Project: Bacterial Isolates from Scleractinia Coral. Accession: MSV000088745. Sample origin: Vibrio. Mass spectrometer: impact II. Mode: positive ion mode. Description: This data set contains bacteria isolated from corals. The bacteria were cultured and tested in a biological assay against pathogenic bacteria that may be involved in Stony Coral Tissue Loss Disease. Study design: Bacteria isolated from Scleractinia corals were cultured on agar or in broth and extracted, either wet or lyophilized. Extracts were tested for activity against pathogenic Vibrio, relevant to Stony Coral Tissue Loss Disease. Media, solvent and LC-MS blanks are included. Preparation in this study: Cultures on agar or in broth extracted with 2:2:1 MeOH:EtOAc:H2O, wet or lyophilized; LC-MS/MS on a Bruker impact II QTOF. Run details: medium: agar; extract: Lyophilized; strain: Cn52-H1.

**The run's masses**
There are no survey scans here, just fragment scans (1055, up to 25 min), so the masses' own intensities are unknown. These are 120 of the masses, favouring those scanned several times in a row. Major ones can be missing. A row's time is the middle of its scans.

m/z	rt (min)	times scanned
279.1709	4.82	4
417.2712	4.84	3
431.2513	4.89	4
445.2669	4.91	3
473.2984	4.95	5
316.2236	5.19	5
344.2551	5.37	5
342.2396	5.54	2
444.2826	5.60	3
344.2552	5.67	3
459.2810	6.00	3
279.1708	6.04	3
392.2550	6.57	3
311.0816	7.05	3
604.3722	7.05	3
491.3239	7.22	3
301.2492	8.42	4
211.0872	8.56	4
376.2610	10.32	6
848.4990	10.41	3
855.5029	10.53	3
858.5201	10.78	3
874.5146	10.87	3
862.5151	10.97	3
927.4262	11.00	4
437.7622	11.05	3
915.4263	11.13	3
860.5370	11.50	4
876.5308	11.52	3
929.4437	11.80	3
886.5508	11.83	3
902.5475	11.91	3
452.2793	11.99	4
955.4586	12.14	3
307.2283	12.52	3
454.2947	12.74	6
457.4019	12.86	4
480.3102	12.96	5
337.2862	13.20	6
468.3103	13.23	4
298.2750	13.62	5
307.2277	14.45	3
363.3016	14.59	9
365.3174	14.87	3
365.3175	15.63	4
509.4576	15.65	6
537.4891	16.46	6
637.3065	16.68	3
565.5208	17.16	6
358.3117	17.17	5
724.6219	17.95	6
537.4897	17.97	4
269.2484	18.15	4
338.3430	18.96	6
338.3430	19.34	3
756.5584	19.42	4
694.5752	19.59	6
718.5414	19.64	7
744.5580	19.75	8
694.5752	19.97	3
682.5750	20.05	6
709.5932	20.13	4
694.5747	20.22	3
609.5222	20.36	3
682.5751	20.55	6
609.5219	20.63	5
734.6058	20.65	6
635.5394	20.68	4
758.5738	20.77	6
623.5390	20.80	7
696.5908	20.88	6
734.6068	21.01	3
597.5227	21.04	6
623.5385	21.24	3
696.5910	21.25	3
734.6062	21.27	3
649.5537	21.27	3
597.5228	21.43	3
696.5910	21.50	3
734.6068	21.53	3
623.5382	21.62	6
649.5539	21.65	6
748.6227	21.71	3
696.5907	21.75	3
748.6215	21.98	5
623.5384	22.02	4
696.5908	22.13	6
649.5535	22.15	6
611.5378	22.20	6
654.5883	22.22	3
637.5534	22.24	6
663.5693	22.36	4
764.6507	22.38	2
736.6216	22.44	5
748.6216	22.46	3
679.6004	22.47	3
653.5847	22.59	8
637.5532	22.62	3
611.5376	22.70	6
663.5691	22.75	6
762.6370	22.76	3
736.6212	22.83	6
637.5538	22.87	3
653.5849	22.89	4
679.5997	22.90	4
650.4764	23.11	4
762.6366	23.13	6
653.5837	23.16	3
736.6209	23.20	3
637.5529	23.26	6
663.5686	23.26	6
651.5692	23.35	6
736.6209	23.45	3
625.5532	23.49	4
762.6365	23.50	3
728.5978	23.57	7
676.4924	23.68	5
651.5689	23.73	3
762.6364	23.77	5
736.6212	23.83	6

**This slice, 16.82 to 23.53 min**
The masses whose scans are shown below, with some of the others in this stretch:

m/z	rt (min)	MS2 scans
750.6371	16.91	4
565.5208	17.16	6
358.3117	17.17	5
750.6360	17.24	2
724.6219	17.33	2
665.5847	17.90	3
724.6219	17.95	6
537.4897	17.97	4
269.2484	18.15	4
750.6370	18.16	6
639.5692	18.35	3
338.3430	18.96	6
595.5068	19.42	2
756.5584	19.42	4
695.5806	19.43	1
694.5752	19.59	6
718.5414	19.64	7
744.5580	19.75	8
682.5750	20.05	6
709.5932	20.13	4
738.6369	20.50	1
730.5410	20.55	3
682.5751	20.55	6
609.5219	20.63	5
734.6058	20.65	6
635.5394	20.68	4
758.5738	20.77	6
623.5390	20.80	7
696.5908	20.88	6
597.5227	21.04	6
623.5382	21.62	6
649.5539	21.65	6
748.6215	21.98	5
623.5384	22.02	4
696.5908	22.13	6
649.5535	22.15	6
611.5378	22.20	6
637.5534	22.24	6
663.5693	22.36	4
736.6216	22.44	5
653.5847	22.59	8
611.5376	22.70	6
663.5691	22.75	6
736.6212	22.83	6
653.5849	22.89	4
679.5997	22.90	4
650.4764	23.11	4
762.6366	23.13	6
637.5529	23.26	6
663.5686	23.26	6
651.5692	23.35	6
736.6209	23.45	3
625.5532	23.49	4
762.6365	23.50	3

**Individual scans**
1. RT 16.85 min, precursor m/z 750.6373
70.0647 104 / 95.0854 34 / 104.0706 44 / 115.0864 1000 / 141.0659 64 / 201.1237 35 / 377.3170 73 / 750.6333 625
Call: By mass alone: 141.0659 C6H9N2O2+, 115.0864 C5H11N2O+, 70.0647 C4H8N+. Candidate ion formulas, none certain: C44H84N3O6+, score 0.15.

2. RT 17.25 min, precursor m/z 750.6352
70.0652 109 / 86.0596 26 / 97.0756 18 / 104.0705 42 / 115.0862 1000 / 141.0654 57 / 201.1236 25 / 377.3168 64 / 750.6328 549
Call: By mass alone: 141.0654 C6H9N2O2+, 115.0862 C5H11N2O+, 70.0652 C4H8N+.

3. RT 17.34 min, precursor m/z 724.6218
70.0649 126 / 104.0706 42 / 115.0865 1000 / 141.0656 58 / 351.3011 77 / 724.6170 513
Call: By mass alone: 141.0656 C6H9N2O2+, 115.0865 C5H11N2O+, 70.0649 C4H8N+. Candidate ion formulas, none certain: C42H82N3O6+, score 0.19.

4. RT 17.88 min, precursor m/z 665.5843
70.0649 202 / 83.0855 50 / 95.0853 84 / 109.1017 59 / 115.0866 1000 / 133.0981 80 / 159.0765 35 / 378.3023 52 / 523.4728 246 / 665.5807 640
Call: [M+H]+ of C40H76N2O5; a weak lead is CCCCCCCCCC=CCCCCCCCCCC(=O)OC(CCCCCC)CCCCCCC(=O)NC(CCCN)C(=O)O or something close to it. Confidence 0.53. Likely class: Carboxylic acids and derivatives.

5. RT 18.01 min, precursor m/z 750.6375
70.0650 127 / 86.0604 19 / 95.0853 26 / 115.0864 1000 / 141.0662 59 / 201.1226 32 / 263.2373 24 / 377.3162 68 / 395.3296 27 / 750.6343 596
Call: By mass alone: 141.0662 C6H9N2O2+, 115.0864 C5H11N2O+, 70.0650 C4H8N+. Candidate ion formulas, none certain: C44H84N3O6+, score 0.08.

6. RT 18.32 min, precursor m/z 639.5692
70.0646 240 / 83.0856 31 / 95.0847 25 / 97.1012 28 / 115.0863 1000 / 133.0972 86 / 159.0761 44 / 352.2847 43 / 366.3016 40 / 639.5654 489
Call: C38H75N2O5+; most likely C38H74N2O5 as [M+H]+. No structure assigned. Confidence 0.99. Likely class: Carboxylic acids and derivatives.
Candidates for C38H74N2O5 [M+H]+, with the chance of each: CCCCCCCCCCCCCCCCC(=O)OC(CCCCCCCCCCCCC)CC(=O)NC(CCCN)C(=O)O (in silico), p=0.08; CCCCCCCCCCCCCCCCC(=O)OC(CCCCCCCC)CCCCCCC(=O)NC(CCCN)C(=O)O, p=0.03; CC(C)CCCCCCCCCCCCCC(=O)OC(CCCCCCCCCCC(C)C)CC(=O)NC(CCCN)C(=O)O (in silico), p=0.03; none of these, p=0.86

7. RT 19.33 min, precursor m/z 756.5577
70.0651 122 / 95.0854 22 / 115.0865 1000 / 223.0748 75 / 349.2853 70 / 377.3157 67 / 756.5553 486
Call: Tentative composition C48H71N5NaO+. A better scan would help confirm this. Confidence 0.70.

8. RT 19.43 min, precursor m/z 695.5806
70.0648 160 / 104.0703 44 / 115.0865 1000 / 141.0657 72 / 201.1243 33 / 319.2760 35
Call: By mass alone: 141.0657 C6H9N2O2+, 115.0865 C5H11N2O+, 70.0648 C4H8N+.

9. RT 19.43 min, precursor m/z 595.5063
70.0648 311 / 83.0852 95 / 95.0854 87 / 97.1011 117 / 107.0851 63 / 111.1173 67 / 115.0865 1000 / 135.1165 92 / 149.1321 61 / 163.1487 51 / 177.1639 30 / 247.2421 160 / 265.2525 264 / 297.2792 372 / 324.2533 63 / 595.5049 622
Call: C35H67N2O5+; most likely C35H66N2O5 as [M+H]+. No structure assigned. Confidence 0.79. Likely class: Carboxylic acids and derivatives.
Candidates for C35H66N2O5 [M+H]+, with the chance of each: CCCCCCC=CCCCCCCCC(=O)OC(CCCCCC)CCCCCCC(=O)NC(CCCN)C(=O)O, p=0.19; CCCCCCCCC=CCCCCCCCC(=O)OC(CCCCC)CCCCCC(=O)NC(CCCN)C(=O)O, p=0.12; CCCCC=CCCCCCCCC(=O)OC(CCCCCCCC)CCCCCCC(=O)NC(CCCN)C(=O)O, p=0.09; CCCCCC=CCCCCCCCC(=O)OC(CCCCCCC)CCCCCCC(=O)NC(CCCN)C(=O)O, p=0.06; CCCC=CCCCCCCCC(=O)OC(CCCCCCCC)CCCCCCCC(=O)NC(CCCN)C(=O)O, p=0.04; none of these, p=0.50

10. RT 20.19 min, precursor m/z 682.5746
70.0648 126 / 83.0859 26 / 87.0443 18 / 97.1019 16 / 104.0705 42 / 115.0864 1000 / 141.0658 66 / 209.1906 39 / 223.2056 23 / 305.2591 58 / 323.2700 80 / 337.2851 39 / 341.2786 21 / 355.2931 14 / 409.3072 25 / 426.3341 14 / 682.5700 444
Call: By mass alone: 141.0658 C6H9N2O2+, 115.0864 C5H11N2O+, 70.0648 C4H8N+. Candidate ion formulas, none certain: C39H76N3O6+, score 0.22.

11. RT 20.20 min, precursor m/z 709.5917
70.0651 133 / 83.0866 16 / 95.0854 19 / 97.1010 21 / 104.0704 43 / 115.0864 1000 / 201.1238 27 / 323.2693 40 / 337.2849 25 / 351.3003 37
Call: By mass alone: 115.0864 C5H11N2O+, 70.0651 C4H8N+. Candidate ion formulas, none certain: C45H77N2O4+, score 0.09.

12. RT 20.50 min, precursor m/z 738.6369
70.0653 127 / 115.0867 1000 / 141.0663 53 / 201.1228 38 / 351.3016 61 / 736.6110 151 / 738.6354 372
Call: By mass alone: 115.0867 C5H11N2O+, 70.0653 C4H8N+. Candidate ion formulas, none certain: C43H84N3O6+, score 0.15.

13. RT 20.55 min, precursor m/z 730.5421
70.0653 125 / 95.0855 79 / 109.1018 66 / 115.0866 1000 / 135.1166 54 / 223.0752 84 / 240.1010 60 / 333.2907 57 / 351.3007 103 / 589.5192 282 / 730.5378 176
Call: Neutral losses: C2H8NO4P to 589.5192. Tentative composition C40H77NO8P+. A better scan would help confirm this. Some main peaks are unassigned, so the spectrum may be mixed.

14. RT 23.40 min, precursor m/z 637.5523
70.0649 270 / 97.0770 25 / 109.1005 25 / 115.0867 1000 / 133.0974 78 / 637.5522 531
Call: C38H73N2O5+; most likely C38H72N2O5 as [M+H]+. No structure assigned. Confidence 0.97. Likely class: Carboxylic acids and derivatives.
Candidates for C38H72N2O5 [M+H]+, with the chance of each: CCCCCCCCC=CCCCCCCCC(=O)OC(CCCCCCC)CCCCCCC(=O)NC(CCCN)C(=O)O, p=0.12; CCCCCCC=CCCCCCCCC(=O)OC(CCCCCCCC)CCCCCCCC(=O)NC(CCCN)C(=O)O, p=0.04; CCCCCCCCC=CCCCCCCCC(=O)OC(CCCCCCCCCCCC)CC(=O)NC(CCCN)C(=O)O (in silico), p=0.04; CCCCCCCCC=CCCCCCCCCCC(=O)OC(CCCCCC)CCCCCC(=O)NC(CCCN)C(=O)O, p=0.03; none of these, p=0.77

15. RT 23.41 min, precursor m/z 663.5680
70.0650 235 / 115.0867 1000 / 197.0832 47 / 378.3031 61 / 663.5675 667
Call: [M+H]+ of C40H74N2O5; a weak lead is CCCCCC=CCC=CCCCCCCCC(=O)OC(CCCCCCCC)CCCCCCCC(=O)NC(CCCN)C(=O)O or something close to it. Confidence 0.51.
Candidates for C40H74N2O5 [M+H]+, with the chance of each: CCCCCC=CCC=CCCCCCCCC(=O)OC(CCCCCCCC)CCCCCCCC(=O)NC(CCCN)C(=O)O, p=0.11; Cepaciamide A, CCCCCCCCCCCCCC(CC(=O)NC1CCCNC1=O)OC(=O)C(O)CCC1CC1CCCCCCCCCCCC, p=0.10; CCCCCC=CCC=CCCCCCCCCCCCC(=O)OC(CCCCCC)CCCCCC(=O)NC(CCCN)C(=O)O, p=0.09; CCCCCCC=CCC=CCCCCCCCC(=O)OC(CCCCCCCC)CCCCCCC(=O)NC(CCCN)C(=O)O, p=0.07; CCCCCCCCCCCCCC(CC(=O)NC1CCCNC1=O)OC(=O)C(O)CCCCCCCCC1CC1CCCCCC, p=0.07; none of these, p=0.56

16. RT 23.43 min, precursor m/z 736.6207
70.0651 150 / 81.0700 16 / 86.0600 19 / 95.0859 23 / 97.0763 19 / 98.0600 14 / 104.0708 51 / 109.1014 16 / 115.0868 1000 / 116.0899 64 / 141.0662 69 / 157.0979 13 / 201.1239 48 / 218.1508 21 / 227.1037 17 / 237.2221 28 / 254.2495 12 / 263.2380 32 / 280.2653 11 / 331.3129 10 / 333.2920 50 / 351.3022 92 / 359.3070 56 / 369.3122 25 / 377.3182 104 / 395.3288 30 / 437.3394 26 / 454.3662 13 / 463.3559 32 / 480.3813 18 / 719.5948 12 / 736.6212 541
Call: By mass alone: 141.0662 C6H9N2O2+, 115.0868 C5H11N2O+, 104.0708 C4H10NO2+, 70.0651 C4H8N+.

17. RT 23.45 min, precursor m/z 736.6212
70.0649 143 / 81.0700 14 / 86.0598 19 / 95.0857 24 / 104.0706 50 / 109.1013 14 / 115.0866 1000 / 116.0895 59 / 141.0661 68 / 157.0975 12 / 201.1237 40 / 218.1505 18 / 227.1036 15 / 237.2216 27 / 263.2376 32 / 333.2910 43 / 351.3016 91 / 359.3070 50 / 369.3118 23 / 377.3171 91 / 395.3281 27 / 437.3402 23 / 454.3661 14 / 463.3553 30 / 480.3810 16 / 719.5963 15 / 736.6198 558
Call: By mass alone: 141.0661 C6H9N2O2+, 115.0866 C5H11N2O+, 70.0649 C4H8N+.

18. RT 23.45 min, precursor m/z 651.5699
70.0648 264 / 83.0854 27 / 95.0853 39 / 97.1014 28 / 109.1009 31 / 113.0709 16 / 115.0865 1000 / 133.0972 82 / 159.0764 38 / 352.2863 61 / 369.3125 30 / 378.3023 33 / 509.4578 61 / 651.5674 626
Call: [M+H]+ of C39H74N2O5; a weak lead is CCCCCCCCC=CCCCCCCCCCCCC(=O)OC(CCCCC)CCCCCC(=O)NC(CCCN)C(=O)O or something close to it. Confidence 0.53. Likely class: Carboxylic acids and derivatives.

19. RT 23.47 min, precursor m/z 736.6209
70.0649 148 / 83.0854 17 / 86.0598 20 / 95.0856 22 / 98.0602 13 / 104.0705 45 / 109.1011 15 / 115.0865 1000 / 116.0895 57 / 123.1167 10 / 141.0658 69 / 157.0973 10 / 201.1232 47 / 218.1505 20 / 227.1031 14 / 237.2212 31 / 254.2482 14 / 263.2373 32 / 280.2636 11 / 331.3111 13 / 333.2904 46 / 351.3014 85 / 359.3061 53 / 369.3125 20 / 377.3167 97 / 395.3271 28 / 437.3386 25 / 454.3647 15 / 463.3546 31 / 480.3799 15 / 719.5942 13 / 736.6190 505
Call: By mass alone: 141.0658 C6H9N2O2+, 115.0865 C5H11N2O+, 70.0649 C4H8N+. Candidate ion formulas, none certain: C43H82N3O6+, score 0.38.

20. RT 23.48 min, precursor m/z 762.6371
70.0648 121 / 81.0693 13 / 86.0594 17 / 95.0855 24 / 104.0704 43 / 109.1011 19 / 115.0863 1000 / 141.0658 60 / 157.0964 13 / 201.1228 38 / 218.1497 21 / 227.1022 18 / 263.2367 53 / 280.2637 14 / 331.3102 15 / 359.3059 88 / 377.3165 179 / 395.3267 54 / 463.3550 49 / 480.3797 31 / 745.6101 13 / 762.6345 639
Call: By mass alone: 141.0658 C6H9N2O2+, 115.0863 C5H11N2O+, 70.0648 C4H8N+.

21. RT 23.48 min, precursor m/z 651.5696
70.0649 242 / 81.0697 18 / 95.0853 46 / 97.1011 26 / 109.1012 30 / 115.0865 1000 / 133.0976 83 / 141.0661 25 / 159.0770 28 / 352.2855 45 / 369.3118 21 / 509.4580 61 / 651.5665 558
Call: [M+H]+ of C39H74N2O5; a weak lead is CCCCCCCCC=CCCCCCCCCCCCC(=O)OC(CCCCC)CCCCCC(=O)NC(CCCN)C(=O)O or something close to it. Confidence 0.53. Likely class: Carboxylic acids and derivatives.

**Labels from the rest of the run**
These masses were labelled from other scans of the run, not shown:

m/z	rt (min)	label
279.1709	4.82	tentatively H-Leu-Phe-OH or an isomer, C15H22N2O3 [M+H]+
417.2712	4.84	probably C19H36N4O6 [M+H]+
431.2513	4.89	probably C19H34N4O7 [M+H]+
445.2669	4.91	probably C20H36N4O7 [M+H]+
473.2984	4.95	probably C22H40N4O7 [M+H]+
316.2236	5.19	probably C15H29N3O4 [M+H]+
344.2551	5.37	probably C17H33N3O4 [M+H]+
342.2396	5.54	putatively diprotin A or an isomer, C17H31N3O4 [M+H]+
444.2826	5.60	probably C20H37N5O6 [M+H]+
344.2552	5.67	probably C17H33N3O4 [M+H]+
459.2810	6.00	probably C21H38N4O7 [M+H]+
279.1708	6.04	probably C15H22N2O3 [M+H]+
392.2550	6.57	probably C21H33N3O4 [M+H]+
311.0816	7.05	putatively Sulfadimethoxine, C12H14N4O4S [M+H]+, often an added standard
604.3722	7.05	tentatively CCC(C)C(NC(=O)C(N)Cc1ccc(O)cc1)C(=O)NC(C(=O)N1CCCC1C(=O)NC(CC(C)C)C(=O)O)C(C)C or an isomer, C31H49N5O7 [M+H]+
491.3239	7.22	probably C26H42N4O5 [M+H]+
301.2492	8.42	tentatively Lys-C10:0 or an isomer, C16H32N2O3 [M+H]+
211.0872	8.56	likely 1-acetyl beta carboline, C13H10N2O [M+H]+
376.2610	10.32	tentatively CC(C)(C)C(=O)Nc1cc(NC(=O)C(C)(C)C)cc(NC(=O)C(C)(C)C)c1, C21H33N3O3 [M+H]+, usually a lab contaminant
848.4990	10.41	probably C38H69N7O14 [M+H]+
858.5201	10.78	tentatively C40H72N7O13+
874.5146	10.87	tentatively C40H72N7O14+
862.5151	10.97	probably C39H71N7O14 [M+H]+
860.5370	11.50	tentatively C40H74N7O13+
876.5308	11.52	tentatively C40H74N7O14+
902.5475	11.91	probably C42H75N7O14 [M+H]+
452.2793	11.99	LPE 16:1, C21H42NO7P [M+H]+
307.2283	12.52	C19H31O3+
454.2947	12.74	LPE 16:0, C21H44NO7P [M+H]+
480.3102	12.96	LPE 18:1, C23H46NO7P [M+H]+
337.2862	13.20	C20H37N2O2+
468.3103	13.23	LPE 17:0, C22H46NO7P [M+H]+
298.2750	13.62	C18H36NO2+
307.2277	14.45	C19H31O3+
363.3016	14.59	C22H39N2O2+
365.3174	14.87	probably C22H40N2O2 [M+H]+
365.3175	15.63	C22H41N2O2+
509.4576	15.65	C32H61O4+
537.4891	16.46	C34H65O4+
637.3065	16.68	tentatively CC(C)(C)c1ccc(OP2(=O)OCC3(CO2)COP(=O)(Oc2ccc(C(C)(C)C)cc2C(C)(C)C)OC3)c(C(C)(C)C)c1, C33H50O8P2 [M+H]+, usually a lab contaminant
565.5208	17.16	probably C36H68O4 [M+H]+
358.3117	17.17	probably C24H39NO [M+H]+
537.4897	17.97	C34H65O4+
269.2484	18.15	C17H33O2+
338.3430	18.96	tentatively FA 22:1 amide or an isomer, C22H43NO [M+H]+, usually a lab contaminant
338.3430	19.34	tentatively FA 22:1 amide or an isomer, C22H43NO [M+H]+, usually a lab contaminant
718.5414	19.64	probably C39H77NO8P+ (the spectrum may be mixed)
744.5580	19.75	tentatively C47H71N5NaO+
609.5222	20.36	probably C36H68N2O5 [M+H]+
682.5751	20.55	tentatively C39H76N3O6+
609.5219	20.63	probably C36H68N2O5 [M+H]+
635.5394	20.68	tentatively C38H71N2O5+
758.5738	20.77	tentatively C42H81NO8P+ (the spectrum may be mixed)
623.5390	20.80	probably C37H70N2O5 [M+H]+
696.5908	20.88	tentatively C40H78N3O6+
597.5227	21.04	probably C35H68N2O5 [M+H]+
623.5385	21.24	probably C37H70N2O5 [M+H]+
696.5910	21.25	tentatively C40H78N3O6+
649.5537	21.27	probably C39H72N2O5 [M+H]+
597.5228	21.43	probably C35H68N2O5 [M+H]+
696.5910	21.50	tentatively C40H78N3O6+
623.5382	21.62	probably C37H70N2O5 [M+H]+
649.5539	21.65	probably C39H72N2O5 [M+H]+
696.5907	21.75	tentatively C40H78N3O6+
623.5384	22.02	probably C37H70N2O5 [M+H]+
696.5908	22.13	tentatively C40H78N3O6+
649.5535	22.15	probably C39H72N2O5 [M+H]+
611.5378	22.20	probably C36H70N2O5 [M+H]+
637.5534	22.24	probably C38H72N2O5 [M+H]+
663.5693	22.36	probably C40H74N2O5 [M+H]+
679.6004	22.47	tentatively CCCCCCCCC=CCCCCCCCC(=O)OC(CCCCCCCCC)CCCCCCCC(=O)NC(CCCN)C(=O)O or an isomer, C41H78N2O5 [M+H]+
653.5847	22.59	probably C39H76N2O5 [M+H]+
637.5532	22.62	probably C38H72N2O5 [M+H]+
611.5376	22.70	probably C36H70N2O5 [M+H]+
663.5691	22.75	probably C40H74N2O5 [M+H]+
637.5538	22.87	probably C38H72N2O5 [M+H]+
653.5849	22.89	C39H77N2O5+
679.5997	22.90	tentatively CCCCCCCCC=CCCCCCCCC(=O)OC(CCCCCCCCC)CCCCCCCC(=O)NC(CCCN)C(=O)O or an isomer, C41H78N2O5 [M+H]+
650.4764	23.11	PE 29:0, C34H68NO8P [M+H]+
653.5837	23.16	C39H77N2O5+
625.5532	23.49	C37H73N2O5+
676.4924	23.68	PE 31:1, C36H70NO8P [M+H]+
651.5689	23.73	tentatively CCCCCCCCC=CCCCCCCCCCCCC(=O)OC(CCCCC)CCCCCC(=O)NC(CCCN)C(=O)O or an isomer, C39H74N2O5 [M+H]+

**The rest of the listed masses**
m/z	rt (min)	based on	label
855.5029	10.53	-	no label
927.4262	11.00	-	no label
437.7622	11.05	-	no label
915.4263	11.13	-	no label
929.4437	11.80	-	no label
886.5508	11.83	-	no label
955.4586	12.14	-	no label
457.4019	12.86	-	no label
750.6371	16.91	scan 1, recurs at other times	no label (perhaps background, or a peak's tail)
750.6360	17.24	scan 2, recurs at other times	no label (perhaps background, or a peak's tail)
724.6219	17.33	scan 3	no label
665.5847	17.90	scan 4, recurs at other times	tentatively CCCCCCCCCC=CCCCCCCCCCC(=O)OC(CCCCCC)CCCCCCC(=O)NC(CCCN)C(=O)O or an isomer, C40H76N2O5 [M+H]+ (perhaps background, or a peak's tail)
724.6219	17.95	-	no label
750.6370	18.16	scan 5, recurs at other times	no label (perhaps background, or a peak's tail)
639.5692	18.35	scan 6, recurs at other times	probably C38H74N2O5 [M+H]+ (perhaps background, or a peak's tail)
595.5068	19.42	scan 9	probably C35H66N2O5 [M+H]+
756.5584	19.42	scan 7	tentatively C48H71N5NaO+
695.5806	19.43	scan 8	no label
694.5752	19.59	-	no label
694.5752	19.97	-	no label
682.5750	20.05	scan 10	no label
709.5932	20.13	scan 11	no label
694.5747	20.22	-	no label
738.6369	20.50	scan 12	no label
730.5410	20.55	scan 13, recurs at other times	tentatively C40H77NO8P+ (the spectrum may be mixed) (perhaps background, or a peak's tail)
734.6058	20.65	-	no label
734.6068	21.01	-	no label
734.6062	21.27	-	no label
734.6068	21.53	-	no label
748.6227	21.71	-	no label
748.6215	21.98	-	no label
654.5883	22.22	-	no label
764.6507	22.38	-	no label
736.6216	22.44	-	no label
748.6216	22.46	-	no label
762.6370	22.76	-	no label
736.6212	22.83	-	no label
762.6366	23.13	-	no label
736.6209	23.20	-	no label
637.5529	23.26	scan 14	probably C38H72N2O5 [M+H]+
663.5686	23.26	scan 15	tentatively CCCCCC=CCC=CCCCCCCCC(=O)OC(CCCCCCCC)CCCCCCCC(=O)NC(CCCN)C(=O)O or an isomer, C40H74N2O5 [M+H]+
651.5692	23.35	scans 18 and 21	tentatively CCCCCCCCC=CCCCCCCCCCCCC(=O)OC(CCCCC)CCCCCC(=O)NC(CCCN)C(=O)O or an isomer, C39H74N2O5 [M+H]+
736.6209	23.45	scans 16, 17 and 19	no label
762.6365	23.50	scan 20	no label
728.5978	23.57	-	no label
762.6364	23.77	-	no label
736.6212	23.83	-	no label